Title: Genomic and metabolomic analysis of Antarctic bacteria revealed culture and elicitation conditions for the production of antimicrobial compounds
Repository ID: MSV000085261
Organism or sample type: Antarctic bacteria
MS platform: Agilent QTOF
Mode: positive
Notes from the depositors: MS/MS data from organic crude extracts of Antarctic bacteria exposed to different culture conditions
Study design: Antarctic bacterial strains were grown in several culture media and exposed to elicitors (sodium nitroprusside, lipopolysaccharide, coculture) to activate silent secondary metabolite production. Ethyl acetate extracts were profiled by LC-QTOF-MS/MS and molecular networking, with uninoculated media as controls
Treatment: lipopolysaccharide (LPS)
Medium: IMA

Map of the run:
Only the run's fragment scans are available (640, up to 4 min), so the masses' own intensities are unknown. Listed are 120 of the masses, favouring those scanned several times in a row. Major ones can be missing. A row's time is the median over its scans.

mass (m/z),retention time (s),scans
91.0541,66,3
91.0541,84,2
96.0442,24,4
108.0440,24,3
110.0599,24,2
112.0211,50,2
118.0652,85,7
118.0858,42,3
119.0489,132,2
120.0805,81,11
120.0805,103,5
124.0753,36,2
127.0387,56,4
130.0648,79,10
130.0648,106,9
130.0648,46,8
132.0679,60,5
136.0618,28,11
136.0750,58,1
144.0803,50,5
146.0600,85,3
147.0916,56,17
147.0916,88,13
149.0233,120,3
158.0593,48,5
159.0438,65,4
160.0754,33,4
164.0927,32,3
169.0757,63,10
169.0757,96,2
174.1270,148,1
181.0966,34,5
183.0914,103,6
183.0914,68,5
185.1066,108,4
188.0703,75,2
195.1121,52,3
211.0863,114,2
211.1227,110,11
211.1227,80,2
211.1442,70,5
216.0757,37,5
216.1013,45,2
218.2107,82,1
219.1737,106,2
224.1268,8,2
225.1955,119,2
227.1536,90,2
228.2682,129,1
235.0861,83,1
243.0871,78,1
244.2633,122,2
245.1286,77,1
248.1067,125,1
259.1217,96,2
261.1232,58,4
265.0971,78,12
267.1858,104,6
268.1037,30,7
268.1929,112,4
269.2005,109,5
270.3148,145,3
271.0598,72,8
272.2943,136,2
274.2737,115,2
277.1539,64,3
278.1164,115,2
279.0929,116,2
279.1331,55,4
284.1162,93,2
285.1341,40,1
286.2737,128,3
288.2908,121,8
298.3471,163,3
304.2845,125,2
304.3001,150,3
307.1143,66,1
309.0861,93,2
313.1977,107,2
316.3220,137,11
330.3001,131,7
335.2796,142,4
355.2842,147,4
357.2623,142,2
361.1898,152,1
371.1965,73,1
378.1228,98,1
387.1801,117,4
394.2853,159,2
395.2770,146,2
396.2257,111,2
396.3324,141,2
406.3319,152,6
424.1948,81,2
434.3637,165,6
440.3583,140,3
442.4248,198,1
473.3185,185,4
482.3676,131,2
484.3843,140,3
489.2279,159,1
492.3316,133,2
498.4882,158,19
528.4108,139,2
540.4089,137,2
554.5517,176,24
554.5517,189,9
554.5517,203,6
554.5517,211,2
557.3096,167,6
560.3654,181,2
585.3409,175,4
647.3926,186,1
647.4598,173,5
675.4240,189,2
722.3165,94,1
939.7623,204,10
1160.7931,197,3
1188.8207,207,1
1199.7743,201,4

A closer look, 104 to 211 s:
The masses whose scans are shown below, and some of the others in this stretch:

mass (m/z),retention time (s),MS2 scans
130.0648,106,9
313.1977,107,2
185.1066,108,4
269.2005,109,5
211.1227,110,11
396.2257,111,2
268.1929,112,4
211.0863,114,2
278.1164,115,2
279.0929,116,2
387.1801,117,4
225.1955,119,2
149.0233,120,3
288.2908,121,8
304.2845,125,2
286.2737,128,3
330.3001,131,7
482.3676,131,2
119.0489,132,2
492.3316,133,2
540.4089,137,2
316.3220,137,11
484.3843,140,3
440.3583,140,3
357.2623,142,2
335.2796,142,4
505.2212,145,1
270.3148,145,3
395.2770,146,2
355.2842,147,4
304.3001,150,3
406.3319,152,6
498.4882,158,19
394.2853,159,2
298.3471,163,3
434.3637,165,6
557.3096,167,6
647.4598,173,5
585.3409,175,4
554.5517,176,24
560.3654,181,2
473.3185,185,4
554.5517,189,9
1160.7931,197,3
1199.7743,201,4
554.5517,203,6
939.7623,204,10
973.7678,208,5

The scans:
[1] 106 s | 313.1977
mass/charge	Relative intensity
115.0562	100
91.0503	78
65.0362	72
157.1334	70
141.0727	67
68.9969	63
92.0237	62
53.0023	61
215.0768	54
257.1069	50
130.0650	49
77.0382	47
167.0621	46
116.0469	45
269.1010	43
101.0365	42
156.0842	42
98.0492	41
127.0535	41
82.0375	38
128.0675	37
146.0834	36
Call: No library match. No confident formula. By mass alone: 130.0650 C9H8N+.

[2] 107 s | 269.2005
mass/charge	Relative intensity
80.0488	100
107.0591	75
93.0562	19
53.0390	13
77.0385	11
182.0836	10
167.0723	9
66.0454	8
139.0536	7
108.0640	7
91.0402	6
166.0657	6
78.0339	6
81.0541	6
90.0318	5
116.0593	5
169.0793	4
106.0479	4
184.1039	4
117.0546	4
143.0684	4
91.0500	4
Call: Likely 6PPD, CC(C)CC(C)Nc1ccc(Nc2ccccc2)cc1 (C18H24N2, [M+H]+).
Candidates for C18H24N2 [M+H]+, with the chance of each: 6PPD, CC(C)CC(C)Nc1ccc(Nc2ccccc2)cc1: 0.88 | 4-N-hexan-2-yl-1-N-phenylbenzene-1,4-diamine, CCCCC(C)Nc1ccc(Nc2ccccc2)cc1: 0.04 | other: 0.08
Fragment ions: 139.0536 C11H7+ loss of C7H18N2 | 107.0591 C6H7N2+ loss of C12H18 | 80.0488 C5H6N+ loss of C13H19N | 78.0339 C5H4N+ loss of C13H21N | 77.0385 C6H5+ phenyl | 53.0390 C4H5+

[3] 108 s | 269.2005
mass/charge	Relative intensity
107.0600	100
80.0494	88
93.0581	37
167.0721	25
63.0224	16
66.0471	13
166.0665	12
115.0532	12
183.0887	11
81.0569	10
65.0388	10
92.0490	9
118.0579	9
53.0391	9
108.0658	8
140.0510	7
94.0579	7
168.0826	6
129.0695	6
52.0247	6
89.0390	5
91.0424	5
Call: Likely 6PPD, CC(C)CC(C)Nc1ccc(Nc2ccccc2)cc1 (C18H24N2, [M+H]+).
Candidates for C18H24N2 [M+H]+, with the chance of each: 6PPD, CC(C)CC(C)Nc1ccc(Nc2ccccc2)cc1: 0.87 | 4-N-hexan-2-yl-1-N-phenylbenzene-1,4-diamine, CCCCC(C)Nc1ccc(Nc2ccccc2)cc1: 0.04 | other: 0.09
Fragment ions: 129.0695 C10H9+ loss of C8H16N2 | 115.0532 C9H7+ loss of C9H18N2 | 107.0600 C6H7N2+ loss of C12H18 | 92.0490 C6H6N+ loss of C12H19N | 89.0390 C7H5+ loss of C11H20N2 | 80.0494 C5H6N+ loss of C13H19N | 65.0388 C5H5+ | 63.0224 C5H3+ | 53.0391 C4H5+

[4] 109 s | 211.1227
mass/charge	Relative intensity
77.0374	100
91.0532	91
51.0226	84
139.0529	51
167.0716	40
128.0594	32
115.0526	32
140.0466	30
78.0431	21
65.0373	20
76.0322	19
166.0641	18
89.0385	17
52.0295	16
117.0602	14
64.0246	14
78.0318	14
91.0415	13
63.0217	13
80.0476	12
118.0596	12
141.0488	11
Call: C14H15N2+; most likely C14H14N2 as [M+H]+. No structure assigned.
Candidates for C14H14N2 [M+H]+, with the chance of each: N,N-diphenylaziridin-1-amine, c1ccc(N(c2ccccc2)N2CC2)cc1: 0.07 | 2-ethenyl-1,1-diphenylhydrazine, C=CNN(c1ccccc1)c1ccccc1: 0.05 | other: 0.88
Fragment ions: 166.0641 C12H8N+ loss of C2H7N | 139.0529 C11H7+ loss of C3H8N2 | 115.0526 C9H7+ loss of C5H8N2 | 91.0532 C7H7+ loss of C7H8N2 | 89.0385 C7H5+ loss of C7H10N2 | 80.0476 C5H6N+ loss of C9H9N | 77.0374 C6H5+ loss of C8H10N2 | 65.0373 C5H5+ loss of C9H10N2 | 63.0217 C5H3+ loss of C9H12N2 | 51.0226 C4H3+ loss of C10H12N2

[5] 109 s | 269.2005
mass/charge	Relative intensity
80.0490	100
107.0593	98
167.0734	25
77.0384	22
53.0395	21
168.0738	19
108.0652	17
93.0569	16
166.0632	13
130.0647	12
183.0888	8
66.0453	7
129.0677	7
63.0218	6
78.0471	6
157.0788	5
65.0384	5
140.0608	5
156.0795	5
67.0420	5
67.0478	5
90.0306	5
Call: Likely 6PPD, CC(C)CC(C)Nc1ccc(Nc2ccccc2)cc1 (C18H24N2, [M+H]+).
Candidates for C18H24N2 [M+H]+, with the chance of each: 6PPD, CC(C)CC(C)Nc1ccc(Nc2ccccc2)cc1: 0.88 | 4-N-hexan-2-yl-1-N-phenylbenzene-1,4-diamine, CCCCC(C)Nc1ccc(Nc2ccccc2)cc1: 0.04 | other: 0.08
Fragment ions: 156.0795 C11H10N+ loss of C7H15N | 130.0647 C9H8N+ loss of C9H17N | 107.0593 C6H7N2+ loss of C12H18 | 80.0490 C5H6N+ loss of C13H19N | 77.0384 C6H5+ phenyl | 65.0384 C5H5+ | 63.0218 C5H3+ | 53.0395 C4H5+

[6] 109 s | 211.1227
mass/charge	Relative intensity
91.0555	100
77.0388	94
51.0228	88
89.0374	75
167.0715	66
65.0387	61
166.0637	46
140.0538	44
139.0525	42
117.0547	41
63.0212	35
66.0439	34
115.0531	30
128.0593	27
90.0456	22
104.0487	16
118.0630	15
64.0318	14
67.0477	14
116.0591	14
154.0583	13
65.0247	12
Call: C14H15N2+; most likely C14H14N2 as [M+H]+. No structure assigned.
Candidates for C14H14N2 [M+H]+, with the chance of each: N,N-diphenylaziridin-1-amine, c1ccc(N(c2ccccc2)N2CC2)cc1: 0.07 | 2-ethenyl-1,1-diphenylhydrazine, C=CNN(c1ccccc1)c1ccccc1: 0.05 | other: 0.88
Fragment ions: 166.0637 C12H8N+ loss of C2H7N | 139.0525 C11H7+ loss of C3H8N2 | 115.0531 C9H7+ loss of C5H8N2 | 104.0487 C7H6N+ loss of C7H9N | 91.0555 C7H7+ loss of C7H8N2 | 89.0374 C7H5+ loss of C7H10N2 | 77.0388 C6H5+ loss of C8H10N2 | 65.0387 C5H5+ loss of C9H10N2 | 63.0212 C5H3+ loss of C9H12N2 | 51.0228 C4H3+ loss of C10H12N2

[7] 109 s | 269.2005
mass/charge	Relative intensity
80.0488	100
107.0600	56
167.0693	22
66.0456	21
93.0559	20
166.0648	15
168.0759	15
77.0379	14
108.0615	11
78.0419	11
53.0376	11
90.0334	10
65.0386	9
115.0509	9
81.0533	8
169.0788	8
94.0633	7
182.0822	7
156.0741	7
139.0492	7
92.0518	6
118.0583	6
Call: Likely 6PPD, CC(C)CC(C)Nc1ccc(Nc2ccccc2)cc1 (C18H24N2, [M+H]+). Likely class: Organonitrogen compounds.
Candidates for C18H24N2 [M+H]+, with the chance of each: 6PPD, CC(C)CC(C)Nc1ccc(Nc2ccccc2)cc1: 0.87 | 4-N-hexan-2-yl-1-N-phenylbenzene-1,4-diamine, CCCCC(C)Nc1ccc(Nc2ccccc2)cc1: 0.04 | other: 0.09
Fragment ions: 107.0600 C6H7N2+ loss of C12H18 | 94.0633 C6H8N+ loss of C12H17N | 90.0334 C6H4N+ loss of C12H21N | 80.0488 C5H6N+ loss of C13H19N | 77.0379 C6H5+ phenyl | 65.0386 C5H5+ | 53.0376 C4H5+

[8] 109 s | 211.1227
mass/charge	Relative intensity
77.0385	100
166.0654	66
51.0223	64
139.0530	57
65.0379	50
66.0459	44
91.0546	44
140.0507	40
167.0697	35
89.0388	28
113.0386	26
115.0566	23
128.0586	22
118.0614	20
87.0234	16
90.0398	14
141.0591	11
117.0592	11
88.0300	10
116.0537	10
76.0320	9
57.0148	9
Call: C14H15N2+; most likely C14H14N2 as [M+H]+. No structure assigned.
Candidates for C14H14N2 [M+H]+, with the chance of each: N,N-diphenylaziridin-1-amine, c1ccc(N(c2ccccc2)N2CC2)cc1: 0.07 | 2-ethenyl-1,1-diphenylhydrazine, C=CNN(c1ccccc1)c1ccccc1: 0.05 | other: 0.88
Fragment ions: 166.0654 C12H8N+ loss of C2H7N | 139.0530 C11H7+ loss of C3H8N2 | 113.0386 C9H5+ loss of C5H10N2 | 91.0546 C7H7+ loss of C7H8N2 | 89.0388 C7H5+ loss of C7H10N2 | 77.0385 C6H5+ loss of C8H10N2 | 65.0379 C5H5+ loss of C9H10N2 | 51.0223 C4H3+ loss of C10H12N2

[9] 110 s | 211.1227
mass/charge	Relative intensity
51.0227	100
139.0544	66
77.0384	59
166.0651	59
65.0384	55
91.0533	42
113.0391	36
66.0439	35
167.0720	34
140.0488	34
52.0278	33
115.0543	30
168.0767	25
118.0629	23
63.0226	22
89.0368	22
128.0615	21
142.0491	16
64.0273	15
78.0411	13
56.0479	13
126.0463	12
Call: C14H15N2+; most likely C14H14N2 as [M+H]+. No structure assigned.
Candidates for C14H14N2 [M+H]+, with the chance of each: N,N-diphenylaziridin-1-amine, c1ccc(N(c2ccccc2)N2CC2)cc1: 0.07 | 2-ethenyl-1,1-diphenylhydrazine, C=CNN(c1ccccc1)c1ccccc1: 0.05 | other: 0.88
Fragment ions: 166.0651 C12H8N+ loss of C2H7N | 140.0488 C10H6N+ loss of C4H9N | 139.0544 C11H7+ loss of C3H8N2 | 115.0543 C9H7+ loss of C5H8N2 | 113.0391 C9H5+ loss of C5H10N2 | 91.0533 C7H7+ loss of C7H8N2 | 89.0368 C7H5+ loss of C7H10N2 | 77.0384 C6H5+ loss of C8H10N2 | 65.0384 C5H5+ loss of C9H10N2 | 63.0226 C5H3+ loss of C9H12N2 | 56.0479 C3H6N+ loss of C11H9N | 51.0227 C4H3+ loss of C10H12N2

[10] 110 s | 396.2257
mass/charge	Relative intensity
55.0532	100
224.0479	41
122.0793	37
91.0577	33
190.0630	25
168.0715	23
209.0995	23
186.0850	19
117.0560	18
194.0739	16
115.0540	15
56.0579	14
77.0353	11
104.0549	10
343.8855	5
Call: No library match. No confident formula. By mass alone: 122.0793 C4H12NO3+, 115.0540 C9H7+, 55.0532 C4H7+.

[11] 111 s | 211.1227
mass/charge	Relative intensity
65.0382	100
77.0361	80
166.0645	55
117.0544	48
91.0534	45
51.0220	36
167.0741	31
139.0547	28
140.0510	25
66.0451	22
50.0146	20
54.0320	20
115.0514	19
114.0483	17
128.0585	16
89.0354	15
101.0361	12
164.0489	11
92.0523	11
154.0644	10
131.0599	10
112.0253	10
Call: C14H15N2+; most likely C14H14N2 as [M+H]+. No structure assigned. A better scan would help confirm this.
Fragment ions: 166.0645 C12H8N+ loss of C2H7N | 154.0644 C11H8N+ loss of C3H7N | 139.0547 C11H7+ loss of C3H8N2 | 131.0599 C8H7N2+ loss of C6H8 | 91.0534 C7H7+ loss of C7H8N2 | 65.0382 C5H5+ loss of C9H10N2 | 54.0320 C3H4N+ loss of C11H11N | 51.0220 C4H3+ loss of C10H12N2

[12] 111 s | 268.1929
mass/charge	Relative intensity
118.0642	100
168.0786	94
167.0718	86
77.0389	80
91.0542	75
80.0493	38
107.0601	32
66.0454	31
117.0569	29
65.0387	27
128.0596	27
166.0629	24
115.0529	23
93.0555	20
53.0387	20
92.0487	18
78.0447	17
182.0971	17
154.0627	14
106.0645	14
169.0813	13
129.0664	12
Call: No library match. No confident formula. By mass alone: 91.0542 C7H7+, 80.0493 C5H6N+, 77.0389 C6H5+, 65.0387 C5H5+, 53.0387 C4H5+.

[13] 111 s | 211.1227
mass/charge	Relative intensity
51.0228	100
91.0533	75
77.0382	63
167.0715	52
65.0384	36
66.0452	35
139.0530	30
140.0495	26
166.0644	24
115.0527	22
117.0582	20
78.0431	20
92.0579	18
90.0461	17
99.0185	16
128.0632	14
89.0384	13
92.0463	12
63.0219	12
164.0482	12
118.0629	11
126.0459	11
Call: C14H15N2+; most likely C14H14N2 as [M+H]+. No structure assigned.
Candidates for C14H14N2 [M+H]+, with the chance of each: N,N-diphenylaziridin-1-amine, c1ccc(N(c2ccccc2)N2CC2)cc1: 0.07 | 2-ethenyl-1,1-diphenylhydrazine, C=CNN(c1ccccc1)c1ccccc1: 0.05 | other: 0.88
Fragment ions: 166.0644 C12H8N+ loss of C2H7N | 140.0495 C10H6N+ loss of C4H9N | 139.0530 C11H7+ loss of C3H8N2 | 115.0527 C9H7+ loss of C5H8N2 | 91.0533 C7H7+ loss of C7H8N2 | 89.0384 C7H5+ loss of C7H10N2 | 77.0382 C6H5+ loss of C8H10N2 | 65.0384 C5H5+ loss of C9H10N2 | 63.0219 C5H3+ loss of C9H12N2 | 51.0228 C4H3+ loss of C10H12N2

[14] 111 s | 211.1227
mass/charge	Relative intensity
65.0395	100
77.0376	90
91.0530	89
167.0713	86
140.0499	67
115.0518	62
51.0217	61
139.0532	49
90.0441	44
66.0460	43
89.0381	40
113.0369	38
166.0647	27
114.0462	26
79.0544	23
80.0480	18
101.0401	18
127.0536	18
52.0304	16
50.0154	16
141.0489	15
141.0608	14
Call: C14H15N2+; most likely C14H14N2 as [M+H]+. No structure assigned.
Candidates for C14H14N2 [M+H]+, with the chance of each: N,N-diphenylaziridin-1-amine, c1ccc(N(c2ccccc2)N2CC2)cc1: 0.07 | 2-ethenyl-1,1-diphenylhydrazine, C=CNN(c1ccccc1)c1ccccc1: 0.05 | other: 0.88
Fragment ions: 166.0647 C12H8N+ loss of C2H7N | 140.0499 C10H6N+ loss of C4H9N | 139.0532 C11H7+ loss of C3H8N2 | 127.0536 C10H7+ loss of C4H8N2 | 113.0369 C9H5+ loss of C5H10N2 | 91.0530 C7H7+ loss of C7H8N2 | 89.0381 C7H5+ loss of C7H10N2 | 80.0480 C5H6N+ loss of C9H9N | 79.0544 C6H7+ loss of C8H8N2 | 77.0376 C6H5+ loss of C8H10N2 | 65.0395 C5H5+ loss of C9H10N2 | 51.0217 C4H3+ loss of C10H12N2

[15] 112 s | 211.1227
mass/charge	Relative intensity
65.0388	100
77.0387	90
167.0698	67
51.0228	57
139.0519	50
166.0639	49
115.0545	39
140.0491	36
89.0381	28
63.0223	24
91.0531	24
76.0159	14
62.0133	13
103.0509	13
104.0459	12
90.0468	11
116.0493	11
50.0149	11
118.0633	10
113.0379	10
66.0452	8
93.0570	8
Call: C14H15N2+; most likely C14H14N2 as [M+H]+. No structure assigned.
Candidates for C14H14N2 [M+H]+, with the chance of each: N,N-diphenylaziridin-1-amine, c1ccc(N(c2ccccc2)N2CC2)cc1: 0.07 | 2-ethenyl-1,1-diphenylhydrazine, C=CNN(c1ccccc1)c1ccccc1: 0.05 | other: 0.88
Fragment ions: 166.0639 C12H8N+ loss of C2H7N | 140.0491 C10H6N+ loss of C4H9N | 118.0633 C8H8N+ loss of C6H7N | 116.0493 C8H6N+ loss of C6H9N | 115.0545 C9H7+ loss of C5H8N2 | 113.0379 C9H5+ loss of C5H10N2 | 91.0531 C7H7+ loss of C7H8N2 | 89.0381 C7H5+ loss of C7H10N2 | 77.0387 C6H5+ loss of C8H10N2 | 65.0388 C5H5+ loss of C9H10N2 | 63.0223 C5H3+ loss of C9H12N2 | 51.0228 C4H3+ loss of C10H12N2

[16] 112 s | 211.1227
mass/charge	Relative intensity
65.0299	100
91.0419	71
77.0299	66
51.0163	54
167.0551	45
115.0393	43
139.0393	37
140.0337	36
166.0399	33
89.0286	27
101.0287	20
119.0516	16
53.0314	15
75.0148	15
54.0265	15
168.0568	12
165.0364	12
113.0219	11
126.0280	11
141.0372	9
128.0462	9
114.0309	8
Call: The ion is C14H15N2+. A better scan would help confirm this. Much of the strong signal is not assigned to this ion.

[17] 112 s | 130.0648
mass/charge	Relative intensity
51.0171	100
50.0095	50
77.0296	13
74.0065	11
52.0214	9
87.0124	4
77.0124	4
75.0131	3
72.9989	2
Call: Best ion formula, uncertain: C9H8N+. Much of the strong signal is not assigned to this ion.

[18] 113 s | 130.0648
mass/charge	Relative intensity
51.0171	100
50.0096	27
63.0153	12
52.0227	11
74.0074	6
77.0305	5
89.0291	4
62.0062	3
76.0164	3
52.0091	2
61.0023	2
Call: Best ion formula, uncertain: C9H8N+. Much of the strong signal is not assigned to this ion.

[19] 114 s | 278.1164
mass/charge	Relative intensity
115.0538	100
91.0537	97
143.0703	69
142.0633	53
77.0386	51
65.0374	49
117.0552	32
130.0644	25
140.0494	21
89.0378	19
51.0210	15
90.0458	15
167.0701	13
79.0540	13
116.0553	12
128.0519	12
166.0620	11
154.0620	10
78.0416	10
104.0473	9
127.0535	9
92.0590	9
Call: Best ion formula, uncertain: C18H16NO2+.
Fragment ions: 142.0633 C10H8N+ loss of C8H8O2 | 140.0494 C10H6N+ loss of C8H10O2 | 130.0644 C9H8N+ loss of C9H8O2 | 127.0535 C10H7+ loss of C8H9NO2 | 115.0538 C9H7+ loss of C9H9NO2 | 91.0537 C7H7+ loss of C11H9NO2 | 89.0378 C7H5+ loss of C11H11NO2 | 79.0540 C6H7+ loss of C12H9NO2 | 77.0386 C6H5+ | 65.0374 C5H5+

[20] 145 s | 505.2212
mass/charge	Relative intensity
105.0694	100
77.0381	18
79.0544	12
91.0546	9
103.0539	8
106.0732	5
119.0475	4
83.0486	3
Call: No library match. Candidate ion formulas, none certain: C18H37N2O14+ 0.12. By mass alone: 91.0546 C7H7+, 79.0544 C6H7+.

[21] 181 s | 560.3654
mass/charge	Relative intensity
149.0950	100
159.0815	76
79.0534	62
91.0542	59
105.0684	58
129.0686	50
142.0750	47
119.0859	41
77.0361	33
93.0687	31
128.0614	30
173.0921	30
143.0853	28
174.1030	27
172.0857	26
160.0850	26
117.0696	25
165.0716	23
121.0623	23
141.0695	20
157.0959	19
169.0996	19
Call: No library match. Candidate ion formulas, none certain: C27H56NNaO7P+ 0.30. By mass alone: 143.0853 C11H11+, 119.0859 C9H11+, 117.0696 C9H9+, 91.0542 C7H7+.

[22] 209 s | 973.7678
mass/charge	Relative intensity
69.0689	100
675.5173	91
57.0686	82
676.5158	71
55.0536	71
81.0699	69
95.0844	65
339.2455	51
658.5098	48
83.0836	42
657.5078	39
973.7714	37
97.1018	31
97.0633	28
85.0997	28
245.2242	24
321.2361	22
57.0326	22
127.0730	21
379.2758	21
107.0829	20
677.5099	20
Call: Best ion formula, uncertain: C57H106NaO10+. Another ion of the same compound would help confirm this.
Fragment ions: 973.7714 C57H106NaO10+ precursor | 657.5078 C39H70NaO6+ | 321.2361 C18H34NaO3+ | 127.0730 C5H12NaO2+ | 97.1018 C7H13+ | 85.0997 C6H13+ | 81.0699 C6H9+ | 69.0689 C5H9+ | 57.0686 C4H9+ | 57.0326 C3H5O+ | 55.0536 C4H7+

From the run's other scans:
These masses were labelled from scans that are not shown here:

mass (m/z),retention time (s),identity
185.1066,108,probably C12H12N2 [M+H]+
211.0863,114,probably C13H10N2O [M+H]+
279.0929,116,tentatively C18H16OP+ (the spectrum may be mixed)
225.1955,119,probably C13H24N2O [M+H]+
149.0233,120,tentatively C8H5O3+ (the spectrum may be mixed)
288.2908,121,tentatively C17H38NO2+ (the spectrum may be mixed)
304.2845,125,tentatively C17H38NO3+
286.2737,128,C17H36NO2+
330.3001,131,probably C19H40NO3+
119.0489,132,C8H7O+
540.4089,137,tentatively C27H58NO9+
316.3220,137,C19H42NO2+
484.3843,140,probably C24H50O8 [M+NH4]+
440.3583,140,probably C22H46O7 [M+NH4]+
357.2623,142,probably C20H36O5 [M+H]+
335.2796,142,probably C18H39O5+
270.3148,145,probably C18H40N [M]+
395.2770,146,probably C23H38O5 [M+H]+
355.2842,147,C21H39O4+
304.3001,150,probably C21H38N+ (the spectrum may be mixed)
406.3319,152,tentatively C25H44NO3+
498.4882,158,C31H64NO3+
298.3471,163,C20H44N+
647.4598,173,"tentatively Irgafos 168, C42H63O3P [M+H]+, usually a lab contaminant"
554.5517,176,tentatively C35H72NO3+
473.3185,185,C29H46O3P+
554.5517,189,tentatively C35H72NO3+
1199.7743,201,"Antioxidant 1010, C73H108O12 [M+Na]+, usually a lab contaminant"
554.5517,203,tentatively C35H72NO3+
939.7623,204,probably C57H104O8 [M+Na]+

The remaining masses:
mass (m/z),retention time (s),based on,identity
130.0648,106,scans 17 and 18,tentatively C9H8N+ (the spectrum may be mixed)
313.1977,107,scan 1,no label
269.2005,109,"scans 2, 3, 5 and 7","likely 6PPD, C18H24N2 [M+H]+, usually a lab contaminant"
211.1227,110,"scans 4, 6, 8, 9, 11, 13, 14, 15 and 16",probably C14H14N2 [M+H]+
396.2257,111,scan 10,no label
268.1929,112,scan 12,no label
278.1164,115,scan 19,tentatively C18H16NO2+
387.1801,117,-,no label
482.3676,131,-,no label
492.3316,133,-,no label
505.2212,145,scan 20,no label
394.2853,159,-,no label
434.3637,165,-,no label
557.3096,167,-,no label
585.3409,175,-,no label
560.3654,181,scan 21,no label
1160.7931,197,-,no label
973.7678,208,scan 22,tentatively C57H106NaO10+